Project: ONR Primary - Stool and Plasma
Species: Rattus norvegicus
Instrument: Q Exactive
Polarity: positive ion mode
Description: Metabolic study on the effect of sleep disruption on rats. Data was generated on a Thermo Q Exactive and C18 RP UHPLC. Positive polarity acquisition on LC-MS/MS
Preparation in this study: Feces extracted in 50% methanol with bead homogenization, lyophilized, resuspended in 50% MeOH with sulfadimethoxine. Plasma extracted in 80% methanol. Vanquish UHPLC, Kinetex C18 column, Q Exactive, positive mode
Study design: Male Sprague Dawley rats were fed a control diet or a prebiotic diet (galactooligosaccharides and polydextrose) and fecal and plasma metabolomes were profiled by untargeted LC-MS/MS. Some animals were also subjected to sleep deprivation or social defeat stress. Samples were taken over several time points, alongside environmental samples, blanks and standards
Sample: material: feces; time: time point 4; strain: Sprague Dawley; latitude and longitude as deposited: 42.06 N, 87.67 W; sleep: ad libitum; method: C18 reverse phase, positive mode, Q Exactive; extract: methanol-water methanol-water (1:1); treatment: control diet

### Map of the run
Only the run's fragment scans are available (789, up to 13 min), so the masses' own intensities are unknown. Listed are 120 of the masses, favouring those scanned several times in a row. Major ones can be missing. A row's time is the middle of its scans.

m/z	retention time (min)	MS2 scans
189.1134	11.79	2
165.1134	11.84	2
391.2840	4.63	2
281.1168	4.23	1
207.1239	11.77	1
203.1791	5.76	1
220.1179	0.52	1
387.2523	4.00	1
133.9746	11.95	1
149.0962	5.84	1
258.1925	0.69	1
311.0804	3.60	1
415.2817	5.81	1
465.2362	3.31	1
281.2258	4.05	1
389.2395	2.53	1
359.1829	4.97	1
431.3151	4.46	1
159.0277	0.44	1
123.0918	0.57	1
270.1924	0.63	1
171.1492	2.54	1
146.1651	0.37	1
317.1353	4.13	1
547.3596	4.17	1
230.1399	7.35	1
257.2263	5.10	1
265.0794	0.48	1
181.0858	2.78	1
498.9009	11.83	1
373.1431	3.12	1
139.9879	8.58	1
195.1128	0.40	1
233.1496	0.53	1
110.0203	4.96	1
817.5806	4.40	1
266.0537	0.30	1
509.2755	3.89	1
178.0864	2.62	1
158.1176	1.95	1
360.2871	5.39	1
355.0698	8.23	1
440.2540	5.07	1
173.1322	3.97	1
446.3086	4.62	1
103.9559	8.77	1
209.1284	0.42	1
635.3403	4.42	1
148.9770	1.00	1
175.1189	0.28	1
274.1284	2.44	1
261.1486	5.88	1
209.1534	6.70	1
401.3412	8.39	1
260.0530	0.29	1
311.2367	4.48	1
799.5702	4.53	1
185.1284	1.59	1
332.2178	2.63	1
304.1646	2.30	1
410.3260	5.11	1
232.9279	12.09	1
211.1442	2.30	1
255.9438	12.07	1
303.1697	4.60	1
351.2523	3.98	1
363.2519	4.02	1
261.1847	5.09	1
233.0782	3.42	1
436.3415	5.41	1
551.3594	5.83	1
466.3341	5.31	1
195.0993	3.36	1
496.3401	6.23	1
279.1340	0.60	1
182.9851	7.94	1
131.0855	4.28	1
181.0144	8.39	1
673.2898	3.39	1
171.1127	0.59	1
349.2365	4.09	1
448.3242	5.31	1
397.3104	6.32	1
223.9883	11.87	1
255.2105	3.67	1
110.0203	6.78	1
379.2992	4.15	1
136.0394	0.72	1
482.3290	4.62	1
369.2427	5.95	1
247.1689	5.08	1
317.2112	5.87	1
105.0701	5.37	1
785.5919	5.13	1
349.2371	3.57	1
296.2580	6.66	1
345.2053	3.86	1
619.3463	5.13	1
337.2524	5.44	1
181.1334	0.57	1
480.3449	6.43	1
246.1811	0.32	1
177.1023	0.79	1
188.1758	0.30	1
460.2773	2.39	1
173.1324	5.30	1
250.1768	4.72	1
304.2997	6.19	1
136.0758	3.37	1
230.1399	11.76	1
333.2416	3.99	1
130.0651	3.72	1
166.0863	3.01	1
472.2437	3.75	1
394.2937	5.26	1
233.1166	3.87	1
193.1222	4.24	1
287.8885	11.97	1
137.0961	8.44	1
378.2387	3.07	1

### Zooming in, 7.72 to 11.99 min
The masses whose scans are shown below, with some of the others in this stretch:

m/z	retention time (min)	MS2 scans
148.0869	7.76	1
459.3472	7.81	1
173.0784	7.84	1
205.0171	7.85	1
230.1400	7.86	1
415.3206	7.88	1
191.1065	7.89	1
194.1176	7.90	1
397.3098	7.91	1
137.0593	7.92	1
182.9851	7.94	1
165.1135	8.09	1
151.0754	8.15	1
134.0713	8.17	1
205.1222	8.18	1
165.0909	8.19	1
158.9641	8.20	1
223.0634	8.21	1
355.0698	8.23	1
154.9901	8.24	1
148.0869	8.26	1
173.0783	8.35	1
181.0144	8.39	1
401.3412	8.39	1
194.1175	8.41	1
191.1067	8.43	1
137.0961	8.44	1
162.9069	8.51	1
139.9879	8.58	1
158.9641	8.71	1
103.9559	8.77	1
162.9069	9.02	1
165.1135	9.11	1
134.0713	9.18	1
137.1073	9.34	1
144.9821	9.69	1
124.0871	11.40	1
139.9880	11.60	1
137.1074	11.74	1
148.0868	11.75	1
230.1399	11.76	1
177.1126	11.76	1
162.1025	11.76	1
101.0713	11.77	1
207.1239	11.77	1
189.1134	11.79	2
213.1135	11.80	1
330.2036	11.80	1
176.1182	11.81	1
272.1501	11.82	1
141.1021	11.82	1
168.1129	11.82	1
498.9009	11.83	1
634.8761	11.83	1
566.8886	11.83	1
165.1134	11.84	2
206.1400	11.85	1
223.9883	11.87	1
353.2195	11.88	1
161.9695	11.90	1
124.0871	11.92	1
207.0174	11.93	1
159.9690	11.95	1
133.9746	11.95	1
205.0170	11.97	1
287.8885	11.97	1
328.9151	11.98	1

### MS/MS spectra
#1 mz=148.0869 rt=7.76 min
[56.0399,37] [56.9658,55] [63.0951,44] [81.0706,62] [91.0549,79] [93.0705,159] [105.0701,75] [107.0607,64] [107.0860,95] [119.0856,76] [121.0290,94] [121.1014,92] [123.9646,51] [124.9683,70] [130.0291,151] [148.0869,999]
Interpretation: Tentative composition C8H10N3+.

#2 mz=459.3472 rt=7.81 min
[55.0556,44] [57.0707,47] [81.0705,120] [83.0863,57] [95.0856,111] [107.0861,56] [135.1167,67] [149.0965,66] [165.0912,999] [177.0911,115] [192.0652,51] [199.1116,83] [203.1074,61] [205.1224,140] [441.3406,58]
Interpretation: C29H47O4+; most likely C29H46O4 as [M+H]+. No structure assigned. Class: Prenol lipids.
Peak formulas, by exact mass:
- 57.0707 C4H9+
- 81.0705 C6H9+
- 83.0863 C6H11+
- 95.0856 C7H11+
- 107.0861 C8H11+
- 135.1167 C10H15+
- 149.0965 C10H13O+
- 165.0912 C10H13O2+
- 177.0911 C11H13O2+
- 199.1116 C14H15O+
- 203.1074 C13H15O2+
- 205.1224 C13H17O2+
Structure candidates for C29H46O4 [M+H]+, most likely first:
- CC(=CCCC(C)CCCC(C)CCCC1(C)CCc2c(C)c(O)c(C)c(C)c2O1)C(=O)O (in silico) 9%
- Cc1c(C)c2c(c(C=O)c1O)CCC(C)(C(=O)CCC(C)CCCC(C)CCCC(C)C)O2 7%
- Cc1c(C)c2c(c(C)c1OCCCCC(=O)O)CCC(C)(C=CCC(C)CCCC(C)C)O2 4%
- something else 80%

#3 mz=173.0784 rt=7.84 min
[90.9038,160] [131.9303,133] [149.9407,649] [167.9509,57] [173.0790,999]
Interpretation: Tentative composition C6H14NaO4+.

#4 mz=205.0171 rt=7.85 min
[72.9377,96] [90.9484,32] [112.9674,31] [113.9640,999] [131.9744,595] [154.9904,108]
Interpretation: Reads as inorganic or metal-containing ion.

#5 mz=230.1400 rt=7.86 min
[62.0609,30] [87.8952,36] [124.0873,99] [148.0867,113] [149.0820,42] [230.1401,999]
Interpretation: Tentative composition C12H16N5+.
Peak formulas, by exact mass:
- 124.0873 C6H10N3+ (C6H6N2 lost)
- 148.0867 C8H10N3+ (C4H6N2 lost)
- 149.0820 C7H9N4+ (C5H7N lost)
- 230.1401 C12H16N5+ (precursor)

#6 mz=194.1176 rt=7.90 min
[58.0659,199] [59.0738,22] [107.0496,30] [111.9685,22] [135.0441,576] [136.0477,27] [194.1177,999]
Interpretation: Tentatively (4-carboxyphenyl)methyl-trimethylazanium, C[N+](C)(C)Cc1ccc(C(=O)O)cc1 (C11H16NO2, [M]+).
Peak formulas, by exact mass:
- 58.0659 C3H8N+ (C8H8O2 lost)
- 107.0496 C7H7O+ (C4H9NO lost)
- 135.0441 C8H7O2+ (C3H9N lost)
- 194.1177 C11H16NO2+ (precursor)
Structure candidates for C11H16NO2 [M]+, most likely first:
- (4-carboxyphenyl)methyl-trimethylazanium, C[N+](C)(C)Cc1ccc(C(=O)O)cc1 58%
- (3-carboxyphenyl)methyl-trimethylazanium, C[N+](C)(C)Cc1cccc(C(=O)O)c1 6%
- something else 36%

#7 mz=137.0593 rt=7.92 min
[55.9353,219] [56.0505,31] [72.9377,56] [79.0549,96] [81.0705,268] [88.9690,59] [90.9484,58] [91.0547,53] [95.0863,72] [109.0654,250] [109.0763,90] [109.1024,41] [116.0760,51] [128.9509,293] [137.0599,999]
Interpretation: Ion formula C8H9O2+; adduct and structure open.

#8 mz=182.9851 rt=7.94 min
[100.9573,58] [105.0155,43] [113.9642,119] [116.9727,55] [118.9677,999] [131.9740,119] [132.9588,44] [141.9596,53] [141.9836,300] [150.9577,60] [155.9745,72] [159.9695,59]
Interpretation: Reads as inorganic or metal-containing ion.

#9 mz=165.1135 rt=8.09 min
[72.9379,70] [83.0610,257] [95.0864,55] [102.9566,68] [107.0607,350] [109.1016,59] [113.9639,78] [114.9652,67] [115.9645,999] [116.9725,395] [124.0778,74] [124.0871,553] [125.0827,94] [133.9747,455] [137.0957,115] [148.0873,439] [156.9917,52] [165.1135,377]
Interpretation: Tentative composition C8H13N4+.

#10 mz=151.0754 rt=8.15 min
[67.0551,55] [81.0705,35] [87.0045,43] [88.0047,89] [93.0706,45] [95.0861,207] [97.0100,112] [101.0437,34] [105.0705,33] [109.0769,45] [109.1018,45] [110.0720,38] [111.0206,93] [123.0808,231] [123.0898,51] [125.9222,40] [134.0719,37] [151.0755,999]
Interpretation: Ion formula C9H11O2+; adduct and structure open.

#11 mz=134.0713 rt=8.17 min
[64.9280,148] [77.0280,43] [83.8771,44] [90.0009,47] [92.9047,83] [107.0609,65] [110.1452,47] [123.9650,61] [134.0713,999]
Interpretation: Ion formula C7H8N3+; adduct and structure open. This scan alone may not settle the call.

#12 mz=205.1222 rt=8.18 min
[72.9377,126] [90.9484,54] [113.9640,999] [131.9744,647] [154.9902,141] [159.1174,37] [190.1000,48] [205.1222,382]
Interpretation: Reads as inorganic or metal-containing ion.

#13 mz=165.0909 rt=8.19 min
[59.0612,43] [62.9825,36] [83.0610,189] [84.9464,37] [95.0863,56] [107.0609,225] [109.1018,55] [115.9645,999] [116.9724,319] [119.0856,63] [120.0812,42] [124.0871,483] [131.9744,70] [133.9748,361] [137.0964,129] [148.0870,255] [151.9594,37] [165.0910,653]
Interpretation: Tentative composition C10H13O2+. Some main peaks are unassigned, so the spectrum may be mixed.

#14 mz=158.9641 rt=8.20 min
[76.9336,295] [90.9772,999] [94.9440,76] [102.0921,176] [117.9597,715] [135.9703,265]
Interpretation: Reads as salt cluster ion.

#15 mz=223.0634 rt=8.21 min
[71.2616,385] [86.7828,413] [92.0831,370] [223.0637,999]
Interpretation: Reads as inorganic or metal-containing ion. This scan alone may not settle the call.

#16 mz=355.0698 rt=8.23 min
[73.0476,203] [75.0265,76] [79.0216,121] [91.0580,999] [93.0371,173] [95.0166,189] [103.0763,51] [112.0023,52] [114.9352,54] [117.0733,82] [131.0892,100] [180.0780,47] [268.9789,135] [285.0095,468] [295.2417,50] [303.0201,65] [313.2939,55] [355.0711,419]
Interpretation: Reads as siloxane background ion. This scan alone may not settle the call.

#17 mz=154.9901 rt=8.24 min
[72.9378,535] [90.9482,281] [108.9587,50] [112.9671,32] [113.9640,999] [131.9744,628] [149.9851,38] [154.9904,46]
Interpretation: Reads as inorganic or metal-containing ion.

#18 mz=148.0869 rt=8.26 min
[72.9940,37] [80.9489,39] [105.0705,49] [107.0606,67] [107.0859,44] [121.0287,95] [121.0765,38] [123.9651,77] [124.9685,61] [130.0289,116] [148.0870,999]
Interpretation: Tentative composition C8H10N3+.

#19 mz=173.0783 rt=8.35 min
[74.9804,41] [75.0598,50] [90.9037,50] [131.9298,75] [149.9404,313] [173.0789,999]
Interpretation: Reads as inorganic or metal-containing ion. This scan alone may not settle the call.

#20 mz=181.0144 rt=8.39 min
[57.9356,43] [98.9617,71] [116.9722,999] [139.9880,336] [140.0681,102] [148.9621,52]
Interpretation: Reads as inorganic or metal-containing ion.

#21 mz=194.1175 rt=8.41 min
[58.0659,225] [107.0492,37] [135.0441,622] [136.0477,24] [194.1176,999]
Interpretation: Tentatively (4-carboxyphenyl)methyl-trimethylazanium, C[N+](C)(C)Cc1ccc(C(=O)O)cc1 (C11H16NO2, [M]+).
Peak formulas, by exact mass:
- 58.0659 C3H8N+ (C8H8O2 lost)
- 107.0492 C7H7O+ (C4H9NO lost)
- 135.0441 C8H7O2+ (C3H9N lost)
- 194.1176 C11H16NO2+ (precursor)
Structure candidates for C11H16NO2 [M]+, most likely first:
- (4-carboxyphenyl)methyl-trimethylazanium, C[N+](C)(C)Cc1ccc(C(=O)O)cc1 58%
- (3-carboxyphenyl)methyl-trimethylazanium, C[N+](C)(C)Cc1cccc(C(=O)O)c1 6%
- something else 36%

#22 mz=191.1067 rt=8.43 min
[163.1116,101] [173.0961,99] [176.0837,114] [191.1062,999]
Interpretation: C12H15O2+; most likely C12H14O2 as [M+H]+. No structure assigned.
Peak formulas, by exact mass:
- 163.1116 C11H15O+ (CO lost)
- 173.0961 C12H13O+ (H2O lost)
- 176.0837 C11H12O2+•
- 191.1062 C12H15O2+ (precursor)
Structure candidates for C12H14O2 [M+H]+, most likely first:
- Precocene I, COc1ccc2c(c1)OC(C)(C)C=C2 8%
- 2,3,6,7-tetramethyl-1-benzofuran-5-ol, Cc1oc2c(C)c(C)c(O)cc2c1C 4%
- something else 88%

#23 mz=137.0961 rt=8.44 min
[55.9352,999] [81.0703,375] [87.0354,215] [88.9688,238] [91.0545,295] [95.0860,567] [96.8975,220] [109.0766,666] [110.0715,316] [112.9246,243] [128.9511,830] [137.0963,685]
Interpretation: C9H13O+; most likely C9H12O as [M+H]+. No structure assigned.

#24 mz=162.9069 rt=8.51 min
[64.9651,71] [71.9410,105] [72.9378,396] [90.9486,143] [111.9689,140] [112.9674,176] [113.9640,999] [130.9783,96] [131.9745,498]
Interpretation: Reads as inorganic or metal-containing ion.

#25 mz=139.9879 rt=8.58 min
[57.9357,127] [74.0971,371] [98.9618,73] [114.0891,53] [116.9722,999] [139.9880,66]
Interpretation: Reads as inorganic or metal-containing ion.

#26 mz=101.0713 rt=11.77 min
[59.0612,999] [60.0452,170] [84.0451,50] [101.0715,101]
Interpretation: C4H9N2O+; most likely C4H8N2O as [M+H]+. No structure assigned. Class: Carboxylic acids and derivatives.
Peak formulas, by exact mass:
- 59.0612 C2H7N2+ (C2H2O lost)
- 60.0452 C2H6NO+ (C2H3N lost)
- 84.0451 C4H6NO+ (NH3 lost)
- 101.0715 C4H9N2O+ (precursor)
Structure candidates for C4H8N2O [M+H]+, most likely first:
- N-(1-aminoethylidene)acetamide, CC(=O)N=C(C)N 20%
- N-(methyliminomethyl)acetamide, CN=CNC(C)=O 5%
- something else 75%

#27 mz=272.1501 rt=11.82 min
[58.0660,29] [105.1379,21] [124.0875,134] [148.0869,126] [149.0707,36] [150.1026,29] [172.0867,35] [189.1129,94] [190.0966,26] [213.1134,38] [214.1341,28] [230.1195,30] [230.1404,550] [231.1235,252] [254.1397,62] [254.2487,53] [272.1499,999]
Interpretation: Tentative composition C14H18N5O+. Another ion of the same compound would help confirm this.
Peak formulas, by exact mass:
- 58.0660 C3H8N+
- 124.0875 C6H10N3+ (C8H8N2O lost)
- 148.0869 C8H10N3+ (C6H8N2O lost)
- 149.0707 C8H9N2O+ (C6H9N3 lost)
- 150.1026 C8H12N3+ (C6H6N2O lost)
- 172.0867 C10H10N3+ (C4H8N2O lost)
- 213.1134 C12H13N4+ (C2H5NO lost)
- 214.1341 C13H16N3+ (CH2N2O lost)
- 230.1404 C12H16N5+ (C2H2O lost)
- 254.1397 C14H16N5+ (H2O lost)
- 272.1499 C14H18N5O+ (precursor)

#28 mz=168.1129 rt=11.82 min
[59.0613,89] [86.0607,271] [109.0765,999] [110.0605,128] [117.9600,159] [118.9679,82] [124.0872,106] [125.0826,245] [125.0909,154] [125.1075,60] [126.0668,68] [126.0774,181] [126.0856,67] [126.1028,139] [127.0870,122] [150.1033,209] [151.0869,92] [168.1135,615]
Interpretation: C8H14N3O+; most likely C8H13N3O as [M+H]+. No structure assigned.
Peak formulas, by exact mass:
- 59.0613 C2H7N2+ (C6H7NO lost)
- 86.0607 C4H8NO+ (C4H6N2 lost)
- 109.0765 C6H9N2+ (C2H5NO lost)
- 110.0605 C6H8NO+ (C2H6N2 lost)
- 124.0872 C6H10N3+ (C2H4O lost)
- 125.1075 C7H13N2+ (HNCO lost)
- 126.0668 C5H8N3O+ (C3H6 lost)
- 126.1028 C6H12N3+ (C2H2O lost)
- 127.0870 C6H11N2O+ (C2H3N lost)
- 150.1033 C8H12N3+ (H2O lost)
- 151.0869 C8H11N2O+ (NH3 lost)
- 168.1135 C8H14N3O+ (precursor)

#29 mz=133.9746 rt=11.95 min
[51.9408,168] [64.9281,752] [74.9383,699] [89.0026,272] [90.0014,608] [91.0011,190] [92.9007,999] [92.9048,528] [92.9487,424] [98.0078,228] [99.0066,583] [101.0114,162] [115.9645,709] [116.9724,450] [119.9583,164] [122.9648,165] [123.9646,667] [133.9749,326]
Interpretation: Reads as inorganic or metal-containing ion.

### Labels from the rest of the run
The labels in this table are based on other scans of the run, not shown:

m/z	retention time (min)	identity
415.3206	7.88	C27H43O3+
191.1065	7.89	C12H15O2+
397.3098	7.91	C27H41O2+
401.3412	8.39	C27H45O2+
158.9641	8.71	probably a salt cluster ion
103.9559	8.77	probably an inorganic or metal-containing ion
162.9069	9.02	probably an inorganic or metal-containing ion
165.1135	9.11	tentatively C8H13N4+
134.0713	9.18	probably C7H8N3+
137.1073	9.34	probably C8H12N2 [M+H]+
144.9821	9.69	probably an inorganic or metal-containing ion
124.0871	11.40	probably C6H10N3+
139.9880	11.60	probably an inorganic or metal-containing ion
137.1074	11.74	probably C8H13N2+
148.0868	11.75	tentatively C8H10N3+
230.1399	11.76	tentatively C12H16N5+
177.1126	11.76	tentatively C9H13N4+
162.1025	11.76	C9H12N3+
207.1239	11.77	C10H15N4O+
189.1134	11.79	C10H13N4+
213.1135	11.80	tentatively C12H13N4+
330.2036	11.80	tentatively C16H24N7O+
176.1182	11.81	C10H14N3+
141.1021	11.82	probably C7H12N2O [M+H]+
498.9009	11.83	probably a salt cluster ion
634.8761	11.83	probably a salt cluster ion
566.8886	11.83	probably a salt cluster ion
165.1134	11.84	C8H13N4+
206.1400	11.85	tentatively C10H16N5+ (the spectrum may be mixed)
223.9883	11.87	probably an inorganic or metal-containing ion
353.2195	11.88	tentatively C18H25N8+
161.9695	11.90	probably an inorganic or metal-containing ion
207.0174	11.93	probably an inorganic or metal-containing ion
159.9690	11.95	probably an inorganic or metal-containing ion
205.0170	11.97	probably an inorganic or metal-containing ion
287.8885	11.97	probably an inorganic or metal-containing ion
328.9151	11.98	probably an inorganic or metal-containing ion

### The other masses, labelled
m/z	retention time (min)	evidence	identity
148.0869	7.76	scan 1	tentatively C8H10N3+
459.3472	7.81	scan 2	probably C29H46O4 [M+H]+
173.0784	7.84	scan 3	tentatively C6H14NaO4+
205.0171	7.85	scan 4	probably an inorganic or metal-containing ion
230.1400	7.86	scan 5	tentatively C12H16N5+
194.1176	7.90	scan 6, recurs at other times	tentatively (4-carboxyphenyl)methyl-trimethylazanium, C11H16NO2 [M]+, usually a lab contaminant (perhaps background, or a peak's tail)
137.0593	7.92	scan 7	probably C8H9O2+
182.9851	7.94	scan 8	probably an inorganic or metal-containing ion
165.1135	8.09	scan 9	tentatively C8H13N4+
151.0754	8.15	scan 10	probably C9H11O2+
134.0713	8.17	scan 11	probably C7H8N3+
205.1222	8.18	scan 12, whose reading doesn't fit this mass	unlabelled
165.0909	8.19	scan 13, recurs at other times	tentatively C10H13O2+ (the spectrum may be mixed) (perhaps background, or a peak's tail)
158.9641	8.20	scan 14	probably a salt cluster ion
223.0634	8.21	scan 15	probably an inorganic or metal-containing ion
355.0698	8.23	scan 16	probably a siloxane background ion
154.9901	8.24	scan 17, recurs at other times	probably an inorganic or metal-containing ion (perhaps background, or a peak's tail)
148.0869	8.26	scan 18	tentatively C8H10N3+
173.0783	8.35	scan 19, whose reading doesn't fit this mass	unlabelled
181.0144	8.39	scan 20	probably an inorganic or metal-containing ion
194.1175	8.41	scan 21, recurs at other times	tentatively (4-carboxyphenyl)methyl-trimethylazanium, C11H16NO2 [M]+, usually a lab contaminant (perhaps background, or a peak's tail)
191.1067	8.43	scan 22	probably C12H14O2 [M+H]+
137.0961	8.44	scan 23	probably C9H12O [M+H]+
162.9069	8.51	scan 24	probably an inorganic or metal-containing ion
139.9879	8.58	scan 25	probably an inorganic or metal-containing ion
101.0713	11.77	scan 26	probably C4H8N2O [M+H]+
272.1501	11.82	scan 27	tentatively C14H18N5O+
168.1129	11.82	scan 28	probably C8H13N3O [M+H]+
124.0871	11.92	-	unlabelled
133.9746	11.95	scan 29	probably an inorganic or metal-containing ion